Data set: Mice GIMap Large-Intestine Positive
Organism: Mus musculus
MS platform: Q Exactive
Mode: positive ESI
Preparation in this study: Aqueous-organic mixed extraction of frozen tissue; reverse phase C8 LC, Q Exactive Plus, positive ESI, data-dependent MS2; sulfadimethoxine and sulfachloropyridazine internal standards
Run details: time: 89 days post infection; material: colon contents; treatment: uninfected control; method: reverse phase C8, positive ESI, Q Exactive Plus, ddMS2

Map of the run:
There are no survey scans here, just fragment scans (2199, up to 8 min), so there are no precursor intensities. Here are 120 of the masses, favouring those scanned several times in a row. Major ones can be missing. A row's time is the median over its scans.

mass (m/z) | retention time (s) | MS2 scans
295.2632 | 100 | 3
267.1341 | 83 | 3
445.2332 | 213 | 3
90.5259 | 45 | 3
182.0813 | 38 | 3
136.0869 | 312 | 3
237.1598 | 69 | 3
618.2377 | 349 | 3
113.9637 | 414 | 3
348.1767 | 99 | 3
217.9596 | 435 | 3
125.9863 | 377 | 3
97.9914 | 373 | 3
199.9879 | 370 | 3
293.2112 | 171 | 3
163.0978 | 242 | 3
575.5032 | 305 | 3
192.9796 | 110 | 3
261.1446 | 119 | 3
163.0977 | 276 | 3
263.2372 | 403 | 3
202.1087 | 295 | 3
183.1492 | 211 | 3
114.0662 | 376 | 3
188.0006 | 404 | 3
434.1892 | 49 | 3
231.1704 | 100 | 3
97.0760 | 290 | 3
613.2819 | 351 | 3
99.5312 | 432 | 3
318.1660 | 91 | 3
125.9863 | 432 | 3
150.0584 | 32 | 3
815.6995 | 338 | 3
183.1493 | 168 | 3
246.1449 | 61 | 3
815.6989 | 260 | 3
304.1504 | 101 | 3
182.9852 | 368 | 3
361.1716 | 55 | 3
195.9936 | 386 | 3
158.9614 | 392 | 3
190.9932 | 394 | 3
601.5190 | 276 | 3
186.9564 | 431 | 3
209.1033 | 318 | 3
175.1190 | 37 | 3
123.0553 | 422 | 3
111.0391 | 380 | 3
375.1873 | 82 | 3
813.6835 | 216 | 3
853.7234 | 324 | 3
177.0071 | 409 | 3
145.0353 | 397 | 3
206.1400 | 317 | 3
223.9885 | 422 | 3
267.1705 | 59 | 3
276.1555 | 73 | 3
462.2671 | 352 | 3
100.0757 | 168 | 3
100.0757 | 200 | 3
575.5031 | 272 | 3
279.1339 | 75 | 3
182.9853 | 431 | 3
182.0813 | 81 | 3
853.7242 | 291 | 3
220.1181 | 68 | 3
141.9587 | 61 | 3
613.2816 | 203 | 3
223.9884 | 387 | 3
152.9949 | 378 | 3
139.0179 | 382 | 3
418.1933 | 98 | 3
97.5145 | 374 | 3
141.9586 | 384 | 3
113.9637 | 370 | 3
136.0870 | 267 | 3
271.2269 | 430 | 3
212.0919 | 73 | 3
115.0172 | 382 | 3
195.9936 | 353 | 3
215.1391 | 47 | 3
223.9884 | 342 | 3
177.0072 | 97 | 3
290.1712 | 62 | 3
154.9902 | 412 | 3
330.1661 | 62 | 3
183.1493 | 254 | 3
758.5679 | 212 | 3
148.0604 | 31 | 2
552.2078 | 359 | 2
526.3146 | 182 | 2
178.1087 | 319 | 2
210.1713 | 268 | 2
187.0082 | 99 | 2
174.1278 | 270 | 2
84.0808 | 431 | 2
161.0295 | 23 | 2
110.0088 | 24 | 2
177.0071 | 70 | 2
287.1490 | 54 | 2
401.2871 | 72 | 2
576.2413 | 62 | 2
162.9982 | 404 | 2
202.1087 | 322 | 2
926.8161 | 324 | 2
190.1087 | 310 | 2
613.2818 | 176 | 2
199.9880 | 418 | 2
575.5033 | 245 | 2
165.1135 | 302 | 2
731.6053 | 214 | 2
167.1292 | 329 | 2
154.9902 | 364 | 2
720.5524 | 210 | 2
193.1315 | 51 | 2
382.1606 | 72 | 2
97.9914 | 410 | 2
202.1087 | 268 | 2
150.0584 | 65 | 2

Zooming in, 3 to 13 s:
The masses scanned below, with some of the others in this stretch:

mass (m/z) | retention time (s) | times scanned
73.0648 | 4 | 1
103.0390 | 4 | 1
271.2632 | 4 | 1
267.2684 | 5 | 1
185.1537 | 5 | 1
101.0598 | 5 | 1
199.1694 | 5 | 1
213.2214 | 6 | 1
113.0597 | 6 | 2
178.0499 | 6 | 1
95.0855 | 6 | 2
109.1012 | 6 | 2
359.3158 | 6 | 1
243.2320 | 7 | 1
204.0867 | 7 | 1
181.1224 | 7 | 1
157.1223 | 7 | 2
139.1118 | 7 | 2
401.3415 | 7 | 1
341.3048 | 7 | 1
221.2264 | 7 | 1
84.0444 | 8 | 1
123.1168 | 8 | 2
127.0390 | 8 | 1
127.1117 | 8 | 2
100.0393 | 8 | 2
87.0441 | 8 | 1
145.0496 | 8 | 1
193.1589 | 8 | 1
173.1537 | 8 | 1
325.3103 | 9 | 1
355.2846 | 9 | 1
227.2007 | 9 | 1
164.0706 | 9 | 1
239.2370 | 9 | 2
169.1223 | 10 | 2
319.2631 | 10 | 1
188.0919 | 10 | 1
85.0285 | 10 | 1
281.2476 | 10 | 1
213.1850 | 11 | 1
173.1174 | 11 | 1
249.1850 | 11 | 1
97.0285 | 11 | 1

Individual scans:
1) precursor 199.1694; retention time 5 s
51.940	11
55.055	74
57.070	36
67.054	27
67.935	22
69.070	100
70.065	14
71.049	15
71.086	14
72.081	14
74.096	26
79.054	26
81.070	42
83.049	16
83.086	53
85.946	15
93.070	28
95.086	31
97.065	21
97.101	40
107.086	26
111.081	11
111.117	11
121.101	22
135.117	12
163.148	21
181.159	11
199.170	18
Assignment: Formula only (level 4): ion C12H23O2+; adduct uncertain.
Annotated peaks: 55.055 C4H7+ | 57.070 C4H9+ | 67.054 C5H7+ | 69.070 C5H9+ | 71.049 C4H7O+ | 71.086 C5H11+ | 79.054 C6H7+ | 81.070 C6H9+ | 83.049 C5H7O+ | 83.086 C6H11+ | 93.070 C7H9+ | 95.086 C7H11+ | 97.065 C6H9O+ | 97.101 C7H13+ | 107.086 C8H11+ | 111.081 C7H11O+ (C5H12O lost) | 111.117 C8H15+ (C4H8O2 lost) | 121.101 C9H13+ | 135.117 C10H15+ | 163.148 C12H19+ (2 H2O lost) | 181.159 C12H21O+ (H2O lost) | 199.170 precursor

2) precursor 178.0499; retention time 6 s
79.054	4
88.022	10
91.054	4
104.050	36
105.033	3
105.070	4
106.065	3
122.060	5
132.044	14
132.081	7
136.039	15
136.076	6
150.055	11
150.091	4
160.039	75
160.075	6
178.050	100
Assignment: Composition C9H8NO3+; not identified further.
Annotated peaks: 79.054 C6H7+ (C3HNO3 lost) | 91.054 C7H7+ (C2HNO3 lost) | 104.050 C7H6N+ (C2H2O3 lost) | 105.033 C7H5O+ (C2H3NO2 lost) | 106.065 C7H8N+ (C2O3 lost) | 122.060 C7H8NO+ (C2O2 lost) | 132.044 C8H6NO+ (CH2O2 lost) | 136.039 C7H6NO2+ (C2H2O lost) | 150.055 C8H8NO2+ (CO lost) | 160.039 C9H6NO2+ (H2O lost) | 178.050 precursor

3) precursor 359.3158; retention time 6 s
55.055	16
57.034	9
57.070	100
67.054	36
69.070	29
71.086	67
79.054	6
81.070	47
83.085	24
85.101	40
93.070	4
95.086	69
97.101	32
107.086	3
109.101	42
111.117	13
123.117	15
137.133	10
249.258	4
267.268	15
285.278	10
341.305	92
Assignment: Ion C21H43O4+, likely [M+H]+ of C21H42O4; structure open. Likely class: Glycerolipids.
Annotated peaks: 55.055 C4H7+ | 57.034 C3H5O+ | 57.070 C4H9+ | 67.054 C5H7+ | 69.070 C5H9+ | 71.086 C5H11+ | 79.054 C6H7+ | 81.070 C6H9+ | 83.085 C6H11+ | 85.101 C6H13+ | 95.086 C7H11+ | 97.101 C7H13+ | 109.101 C8H13+ | 111.117 C8H15+ | 123.117 C9H15+ | 137.133 C10H17+ | 249.258 C18H33+ | 267.268 C18H35O+ (C3H8O3 lost) | 285.278 C18H37O2+ (C3H6O2 lost) | 341.305 C21H41O3+ (H2O lost)

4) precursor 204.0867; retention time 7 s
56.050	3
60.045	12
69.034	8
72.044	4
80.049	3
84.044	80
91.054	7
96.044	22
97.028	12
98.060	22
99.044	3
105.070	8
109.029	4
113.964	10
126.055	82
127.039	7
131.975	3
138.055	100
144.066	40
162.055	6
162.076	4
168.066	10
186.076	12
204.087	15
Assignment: Neutral formula C8H15NO6 ([M+H-H2O]+); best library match N-acetylglucosamine, SMILES CC(=O)NC1C(O)OC(CO)C(O)C1O. Ambiguous: N-Acetyl-D-Mannosamine (CC(=O)NC(C=O)C(O)C(O)C(O)CO) fits too.
Annotated peaks: 56.050 C3H6N+ | 60.045 C2H6NO+ | 69.034 C4H5O+ | 72.044 C3H6NO+ | 80.049 C5H6N+ | 84.044 C4H6NO+ | 96.044 C5H6NO+ | 97.028 C5H5O2+ | 98.060 C5H8NO+ | 99.044 C5H7O2+ | 109.029 C6H5O2+ | 126.055 C6H8NO2+ (C2H6O3 lost) | 127.039 C6H7O3+ (C2H7NO2 lost) | 138.055 C7H8NO2+ | 144.066 C6H10NO3+ (C2H4O2 lost) | 162.076 C6H12NO4+ (C2H2O lost) | 168.066 C8H10NO3+ (2 H2O lost) | 186.076 C8H12NO4+ (H2O lost) | 204.087 precursor

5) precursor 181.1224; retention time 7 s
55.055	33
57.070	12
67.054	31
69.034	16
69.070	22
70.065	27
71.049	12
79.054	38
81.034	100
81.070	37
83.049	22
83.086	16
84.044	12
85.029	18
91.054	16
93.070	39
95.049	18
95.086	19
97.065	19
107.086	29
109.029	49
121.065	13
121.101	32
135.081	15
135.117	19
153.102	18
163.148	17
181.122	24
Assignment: Level 4: C11H17O2+.
Annotated peaks: 55.055 C4H7+ | 57.070 C4H9+ | 67.054 C5H7+ | 69.034 C4H5O+ | 69.070 C5H9+ | 71.049 C4H7O+ | 79.054 C6H7+ | 81.034 C5H5O+ | 81.070 C6H9+ | 83.049 C5H7O+ (C6H10O lost) | 83.086 C6H11+ (C5H6O2 lost) | 85.029 C4H5O2+ (C7H12 lost) | 91.054 C7H7+ (C4H10O2 lost) | 93.070 C7H9+ (C4H8O2 lost) | 95.049 C6H7O+ (C5H10O lost) | 95.086 C7H11+ (C4H6O2 lost) | 97.065 C6H9O+ (C5H8O lost) | 107.086 C8H11+ (C3H6O2 lost) | 109.029 C6H5O2+ (C5H12 lost) | 121.065 C8H9O+ (C3H8O lost) | 121.101 C9H13+ (C2H4O2 lost) | 135.081 C9H11O+ (C2H6O lost) | 135.117 C10H15+ (CH2O2 lost) | 181.122 precursor

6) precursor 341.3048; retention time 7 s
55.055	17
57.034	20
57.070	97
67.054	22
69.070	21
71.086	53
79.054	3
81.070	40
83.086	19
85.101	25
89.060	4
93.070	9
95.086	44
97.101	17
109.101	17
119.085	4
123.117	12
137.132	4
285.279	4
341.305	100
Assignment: Comes out with scan 3, and the two masses fit one molecule, C21H42O4, as [M+H]+ there and [M+H-H2O]+ here. That would make the ion C21H41O3+.
Annotated peaks: 55.055 C4H7+ | 57.034 C3H5O+ | 57.070 C4H9+ | 67.054 C5H7+ | 69.070 C5H9+ | 71.086 C5H11+ | 81.070 C6H9+ | 83.086 C6H11+ | 85.101 C6H13+ | 93.070 C7H9+ | 95.086 C7H11+ | 97.101 C7H13+ | 109.101 C8H13+ | 119.085 C9H11+ | 123.117 C9H15+ | 285.279 C18H37O2+ (C3H4O lost) | 341.305 precursor

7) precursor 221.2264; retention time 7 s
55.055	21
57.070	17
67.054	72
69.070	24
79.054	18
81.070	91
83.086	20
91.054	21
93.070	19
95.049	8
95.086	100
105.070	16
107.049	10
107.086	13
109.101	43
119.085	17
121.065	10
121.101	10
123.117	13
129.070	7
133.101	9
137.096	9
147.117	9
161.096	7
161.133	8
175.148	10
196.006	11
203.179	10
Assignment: Composition C16H29+; not identified further.
Annotated peaks: 55.055 C4H7+ | 57.070 C4H9+ | 67.054 C5H7+ | 69.070 C5H9+ | 79.054 C6H7+ | 81.070 C6H9+ | 83.086 C6H11+ | 93.070 C7H9+ | 95.086 C7H11+ | 107.086 C8H11+ | 109.101 C8H13+ | 121.101 C9H13+ | 123.117 C9H15+ (C7H14 lost)

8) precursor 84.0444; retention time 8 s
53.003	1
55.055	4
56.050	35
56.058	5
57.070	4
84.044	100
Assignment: Composition C4H6NO+; not identified further. May be an in-source fragment.
Annotated peaks: 53.003 C3HO+ (CH5N lost) | 56.050 C3H6N+ (CO lost) | 84.044 precursor

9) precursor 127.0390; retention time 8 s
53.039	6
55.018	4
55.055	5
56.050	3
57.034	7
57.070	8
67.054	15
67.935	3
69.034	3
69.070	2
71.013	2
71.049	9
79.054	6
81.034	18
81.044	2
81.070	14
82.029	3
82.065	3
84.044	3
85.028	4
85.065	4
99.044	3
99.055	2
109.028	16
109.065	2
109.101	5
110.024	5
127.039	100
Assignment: Composition C6H7O3+; not identified further.
Annotated peaks: 53.039 C4H5+ (C2H2O3 lost) | 55.018 C3H3O+ (C3H4O2 lost) | 55.055 C4H7+ (C2O3 lost) | 57.034 C3H5O+ (C3H2O2 lost) | 69.034 C4H5O+ (C2H2O2 lost) | 71.013 C3H3O2+ (C3H4O lost) | 71.049 C4H7O+ (C2O2 lost) | 81.034 C5H5O+ (CH2O2 lost) | 85.028 C4H5O2+ (C2H2O lost) | 99.044 C5H7O2+ (CO lost) | 109.028 C6H5O2+ (H2O lost) | 127.039 precursor

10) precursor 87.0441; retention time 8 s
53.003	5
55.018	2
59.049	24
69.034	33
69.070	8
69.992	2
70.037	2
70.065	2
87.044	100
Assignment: Composition C4H7O2+; not identified further.
Annotated peaks: 53.003 C3HO+ | 55.018 C3H3O+ (CH4O lost) | 59.049 C3H7O+ (CO lost) | 69.034 C4H5O+ (H2O lost) | 87.044 precursor

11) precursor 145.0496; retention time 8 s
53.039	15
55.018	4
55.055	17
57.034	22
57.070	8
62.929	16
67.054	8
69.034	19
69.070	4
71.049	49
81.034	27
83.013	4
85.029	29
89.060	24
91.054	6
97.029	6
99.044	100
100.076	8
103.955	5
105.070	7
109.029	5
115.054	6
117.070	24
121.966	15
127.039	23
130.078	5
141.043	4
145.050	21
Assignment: Composition C6H9O4+; not identified further.
Annotated peaks: 53.039 C4H5+ (C2H4O4 lost) | 55.055 C4H7+ (C2H2O4 lost) | 57.034 C3H5O+ (C3H4O3 lost) | 57.070 C4H9+ (C2O4 lost) | 67.054 C5H7+ (CH2O4 lost) | 69.034 C4H5O+ (C2H4O3 lost) | 71.049 C4H7O+ (C2H2O3 lost) | 81.034 C5H5O+ (CH2O2 + H2O lost) | 85.029 C4H5O2+ (C2H4O2 lost) | 89.060 C4H9O2+ (C2O2 lost) | 97.029 C5H5O2+ (CH4O2 lost) | 99.044 C5H7O2+ (CH2O2 lost) | 109.029 C6H5O2+ (2 H2O lost) | 127.039 C6H7O3+ (H2O lost) | 145.050 precursor

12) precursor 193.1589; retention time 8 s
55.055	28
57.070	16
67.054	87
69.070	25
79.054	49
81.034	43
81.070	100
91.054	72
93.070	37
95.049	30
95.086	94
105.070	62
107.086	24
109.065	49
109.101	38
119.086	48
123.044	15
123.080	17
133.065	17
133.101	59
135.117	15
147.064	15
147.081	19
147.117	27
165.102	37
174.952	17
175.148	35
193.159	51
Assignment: Formula C13H20O ([M+H]+), rings plus double bonds: 4. No structure assigned.
Annotated peaks: 55.055 C4H7+ | 57.070 C4H9+ | 67.054 C5H7+ | 69.070 C5H9+ | 79.054 C6H7+ | 81.034 C5H5O+ | 81.070 C6H9+ | 91.054 C7H7+ | 93.070 C7H9+ | 95.049 C6H7O+ (C7H14 lost) | 95.086 C7H11+ (C6H10O lost) | 105.070 C8H9+ (C5H12O lost) | 107.086 C8H11+ (C5H10O lost) | 109.065 C7H9O+ (C6H12 lost) | 109.101 C8H13+ (C5H8O lost) | 119.086 C9H11+ (C4H10O lost) | 123.080 C8H11O+ (C5H10 lost) | 133.101 C10H13+ (C3H8O lost) | 135.117 C10H15+ (C3H6O lost) | 147.117 C11H15+ (C2H6O lost) | 175.148 C13H19+ (H2O lost) | 193.159 precursor

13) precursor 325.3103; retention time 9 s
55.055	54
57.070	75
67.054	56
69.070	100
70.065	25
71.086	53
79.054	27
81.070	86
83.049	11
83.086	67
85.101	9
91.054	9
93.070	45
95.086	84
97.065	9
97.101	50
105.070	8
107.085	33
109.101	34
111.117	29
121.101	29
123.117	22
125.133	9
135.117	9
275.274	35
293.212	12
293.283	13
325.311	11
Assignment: Formula only (level 4): C21H40O2, [M+H]+.
Annotated peaks: 55.055 C4H7+ | 57.070 C4H9+ | 67.054 C5H7+ | 69.070 C5H9+ | 71.086 C5H11+ | 79.054 C6H7+ | 81.070 C6H9+ | 83.049 C5H7O+ | 83.086 C6H11+ | 85.101 C6H13+ | 91.054 C7H7+ | 93.070 C7H9+ | 95.086 C7H11+ | 97.065 C6H9O+ | 97.101 C7H13+ | 105.070 C8H9+ | 107.085 C8H11+ | 109.101 C8H13+ | 111.117 C8H15+ | 121.101 C9H13+ | 123.117 C9H15+ | 125.133 C9H17+ | 135.117 C10H15+ | 275.274 C20H35+ | 293.283 C20H37O+ (CH4O lost) | 325.311 precursor

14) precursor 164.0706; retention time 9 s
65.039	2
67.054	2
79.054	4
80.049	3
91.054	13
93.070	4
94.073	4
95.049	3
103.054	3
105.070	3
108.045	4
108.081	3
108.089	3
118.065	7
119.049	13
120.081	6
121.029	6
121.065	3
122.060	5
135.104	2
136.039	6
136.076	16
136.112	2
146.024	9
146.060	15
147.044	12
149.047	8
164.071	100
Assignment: Composition C9H10NO2+; not identified further.
Annotated peaks: 65.039 C5H5+ (C4H5NO2 lost) | 67.054 C5H7+ (C4H3NO2 lost) | 79.054 C6H7+ (C3H3NO2 lost) | 80.049 C5H6N+ (C4H4O2 lost) | 91.054 C7H7+ (C2H3NO2 lost) | 93.070 C7H9+ (C2HNO2 lost) | 95.049 C6H7O+ (C3H3NO lost) | 103.054 C8H7+ (CH3NO2 lost) | 105.070 C8H9+ (CHNO2 lost) | 108.045 C6H6NO+ (C3H4O lost) | 108.081 C7H10N+ (C2O2 lost) | 118.065 C8H8N+ (CH2O2 lost) | 119.049 C8H7O+ (CH3NO lost) | 120.081 C8H10N+ (CO2 lost) | 121.029 C7H5O2+ (C2H5N lost) | 121.065 C8H9O+ (HNCO lost) | 122.060 C7H8NO+ (C2H2O lost) | 136.039 C7H6NO2+ (C2H4 lost) | 136.076 C8H10NO+ (CO lost) | 146.060 C9H8NO+ (H2O lost) | 147.044 C9H7O2+ (NH3 lost) | 149.047 C8H7NO2+• | 164.071 precursor

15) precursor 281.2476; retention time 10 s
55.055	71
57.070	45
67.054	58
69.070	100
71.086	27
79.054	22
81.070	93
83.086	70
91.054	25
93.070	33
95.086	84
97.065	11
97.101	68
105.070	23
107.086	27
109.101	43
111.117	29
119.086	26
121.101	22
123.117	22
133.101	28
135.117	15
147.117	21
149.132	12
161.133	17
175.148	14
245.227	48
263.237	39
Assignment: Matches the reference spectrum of FA 18:2: C18H32O2, ion [M+H]+. Compound class: fatty acid.
Annotated peaks: 55.055 C4H7+ | 57.070 C4H9+ | 67.054 C5H7+ | 69.070 C5H9+ | 71.086 C5H11+ | 79.054 C6H7+ | 81.070 C6H9+ | 83.086 C6H11+ | 91.054 C7H7+ | 93.070 C7H9+ | 95.086 C7H11+ | 97.065 C6H9O+ | 97.101 C7H13+ | 105.070 C8H9+ | 107.086 C8H11+ | 109.101 C8H13+ | 111.117 C8H15+ | 119.086 C9H11+ | 121.101 C9H13+ | 123.117 C9H15+ | 133.101 C10H13+ | 135.117 C10H15+ | 147.117 C11H15+ | 149.132 C11H17+ | 245.227 C18H29+ (2 H2O lost) | 263.237 C18H31O+ (H2O lost)

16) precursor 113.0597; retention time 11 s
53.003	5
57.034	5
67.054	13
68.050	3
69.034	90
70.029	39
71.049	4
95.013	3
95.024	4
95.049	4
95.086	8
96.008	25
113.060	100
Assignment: Composition C6H9O2+; not identified further.
Annotated peaks: 53.003 C3HO+ (C3H8O lost) | 57.034 C3H5O+ (C3H4O lost) | 67.054 C5H7+ (CH2O2 lost) | 69.034 C4H5O+ (C2H4O lost) | 71.049 C4H7O+ (C2H2O lost) | 95.049 C6H7O+ (H2O lost) | 113.060 precursor

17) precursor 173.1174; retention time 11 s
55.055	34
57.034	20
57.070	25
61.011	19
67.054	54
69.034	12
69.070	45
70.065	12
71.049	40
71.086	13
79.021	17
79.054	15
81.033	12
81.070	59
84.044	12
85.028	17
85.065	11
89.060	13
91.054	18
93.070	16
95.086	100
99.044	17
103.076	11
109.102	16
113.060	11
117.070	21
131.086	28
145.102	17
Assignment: Level 4: C9H17O3+.
Annotated peaks: 55.055 C4H7+ | 57.034 C3H5O+ | 57.070 C4H9+ | 67.054 C5H7+ | 69.034 C4H5O+ | 69.070 C5H9+ | 71.049 C4H7O+ | 71.086 C5H11+ | 79.054 C6H7+ | 81.033 C5H5O+ | 81.070 C6H9+ (C3H8O3 lost) | 85.028 C4H5O2+ (C5H12O lost) | 85.065 C5H9O+ (C4H8O2 lost) | 89.060 C4H9O2+ (C5H8O lost) | 91.054 C7H7+ | 93.070 C7H9+ | 95.086 C7H11+ (C2H6O3 lost) | 99.044 C5H7O2+ (C4H10O lost) | 103.076 C5H11O2+ (C4H6O lost) | 109.102 C8H13+ (CH2O2 + H2O lost) | 113.060 C6H9O2+ (C3H8O lost)

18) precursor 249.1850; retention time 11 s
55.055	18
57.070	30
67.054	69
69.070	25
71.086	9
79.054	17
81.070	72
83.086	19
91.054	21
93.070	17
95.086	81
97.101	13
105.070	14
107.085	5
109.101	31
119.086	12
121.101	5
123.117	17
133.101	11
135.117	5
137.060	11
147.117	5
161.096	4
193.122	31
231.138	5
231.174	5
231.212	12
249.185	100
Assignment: Composition C16H25O2+; not identified further.
Annotated peaks: 55.055 C4H7+ | 57.070 C4H9+ | 67.054 C5H7+ | 69.070 C5H9+ | 71.086 C5H11+ | 79.054 C6H7+ | 81.070 C6H9+ | 83.086 C6H11+ | 91.054 C7H7+ | 93.070 C7H9+ | 95.086 C7H11+ | 97.101 C7H13+ | 105.070 C8H9+ | 107.085 C8H11+ | 109.101 C8H13+ | 119.086 C9H11+ | 121.101 C9H13+ | 123.117 C9H15+ | 133.101 C10H13+ | 135.117 C10H15+ | 137.060 C8H9O2+ | 147.117 C11H15+ | 161.096 C11H13O+ (C5H12O lost) | 193.122 C12H17O2+ (C4H8 lost) | 231.174 C16H23O+ (H2O lost) | 249.185 precursor

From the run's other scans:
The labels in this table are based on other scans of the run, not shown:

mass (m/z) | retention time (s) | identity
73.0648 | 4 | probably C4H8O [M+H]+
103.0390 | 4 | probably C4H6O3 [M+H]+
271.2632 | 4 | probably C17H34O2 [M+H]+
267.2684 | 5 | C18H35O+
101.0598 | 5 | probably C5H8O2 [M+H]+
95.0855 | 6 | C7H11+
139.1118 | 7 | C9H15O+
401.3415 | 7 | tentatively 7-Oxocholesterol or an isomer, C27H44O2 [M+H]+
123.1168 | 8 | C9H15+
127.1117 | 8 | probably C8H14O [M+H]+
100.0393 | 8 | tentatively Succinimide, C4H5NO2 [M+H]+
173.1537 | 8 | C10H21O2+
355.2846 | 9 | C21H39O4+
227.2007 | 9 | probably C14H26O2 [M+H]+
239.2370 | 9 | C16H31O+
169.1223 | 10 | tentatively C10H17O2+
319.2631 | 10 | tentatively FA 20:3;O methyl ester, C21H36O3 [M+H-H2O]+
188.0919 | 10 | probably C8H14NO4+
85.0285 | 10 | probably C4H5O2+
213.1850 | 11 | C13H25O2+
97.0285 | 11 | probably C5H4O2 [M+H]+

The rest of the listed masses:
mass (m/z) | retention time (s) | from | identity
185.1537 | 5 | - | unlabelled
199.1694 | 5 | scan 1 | C12H23O2+
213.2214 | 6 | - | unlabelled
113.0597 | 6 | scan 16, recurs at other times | C6H9O2+ (perhaps background, or a peak's tail)
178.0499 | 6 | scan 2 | C9H8NO3+
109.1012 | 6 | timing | probably [M+H-H2O]+ of the molecule that gives 127.1117 (C8H14O)
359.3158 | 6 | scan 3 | probably C21H42O4 [M+H]+
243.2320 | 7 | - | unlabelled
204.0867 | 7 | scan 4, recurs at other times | putatively N-acetylglucosamine or an isomer, C8H15NO6 [M+H-H2O]+ (perhaps background, or a peak's tail)
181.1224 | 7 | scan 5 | C11H17O2+
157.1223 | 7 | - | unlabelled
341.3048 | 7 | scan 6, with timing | probably [M+H-H2O]+ of the molecule that gives 359.3158 (C21H42O4)
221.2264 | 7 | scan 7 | C16H29+
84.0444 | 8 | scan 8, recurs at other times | C4H6NO+ (perhaps background, or a peak's tail)
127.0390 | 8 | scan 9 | C6H7O3+
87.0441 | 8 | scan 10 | C4H7O2+
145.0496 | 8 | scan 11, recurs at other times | C6H9O4+ (perhaps background, or a peak's tail)
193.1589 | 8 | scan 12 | probably C13H20O [M+H]+
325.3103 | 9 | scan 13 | probably C21H40O2 [M+H]+
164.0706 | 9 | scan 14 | C9H10NO2+
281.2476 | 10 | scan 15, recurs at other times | putatively FA 18:2, C18H32O2 [M+H]+ (perhaps background, or a peak's tail)
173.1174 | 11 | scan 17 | C9H17O3+
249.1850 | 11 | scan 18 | C16H25O2+

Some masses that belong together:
- At 6 s, 2 masses probably come from one molecule, C21H42O4: 359.3158 [M+H]+ and 341.3048 [M+H-H2O]+.
- At 8 s, 2 masses probably come from one molecule, C8H14O: 127.1117 [M+H]+ and 109.1012 [M+H-H2O]+.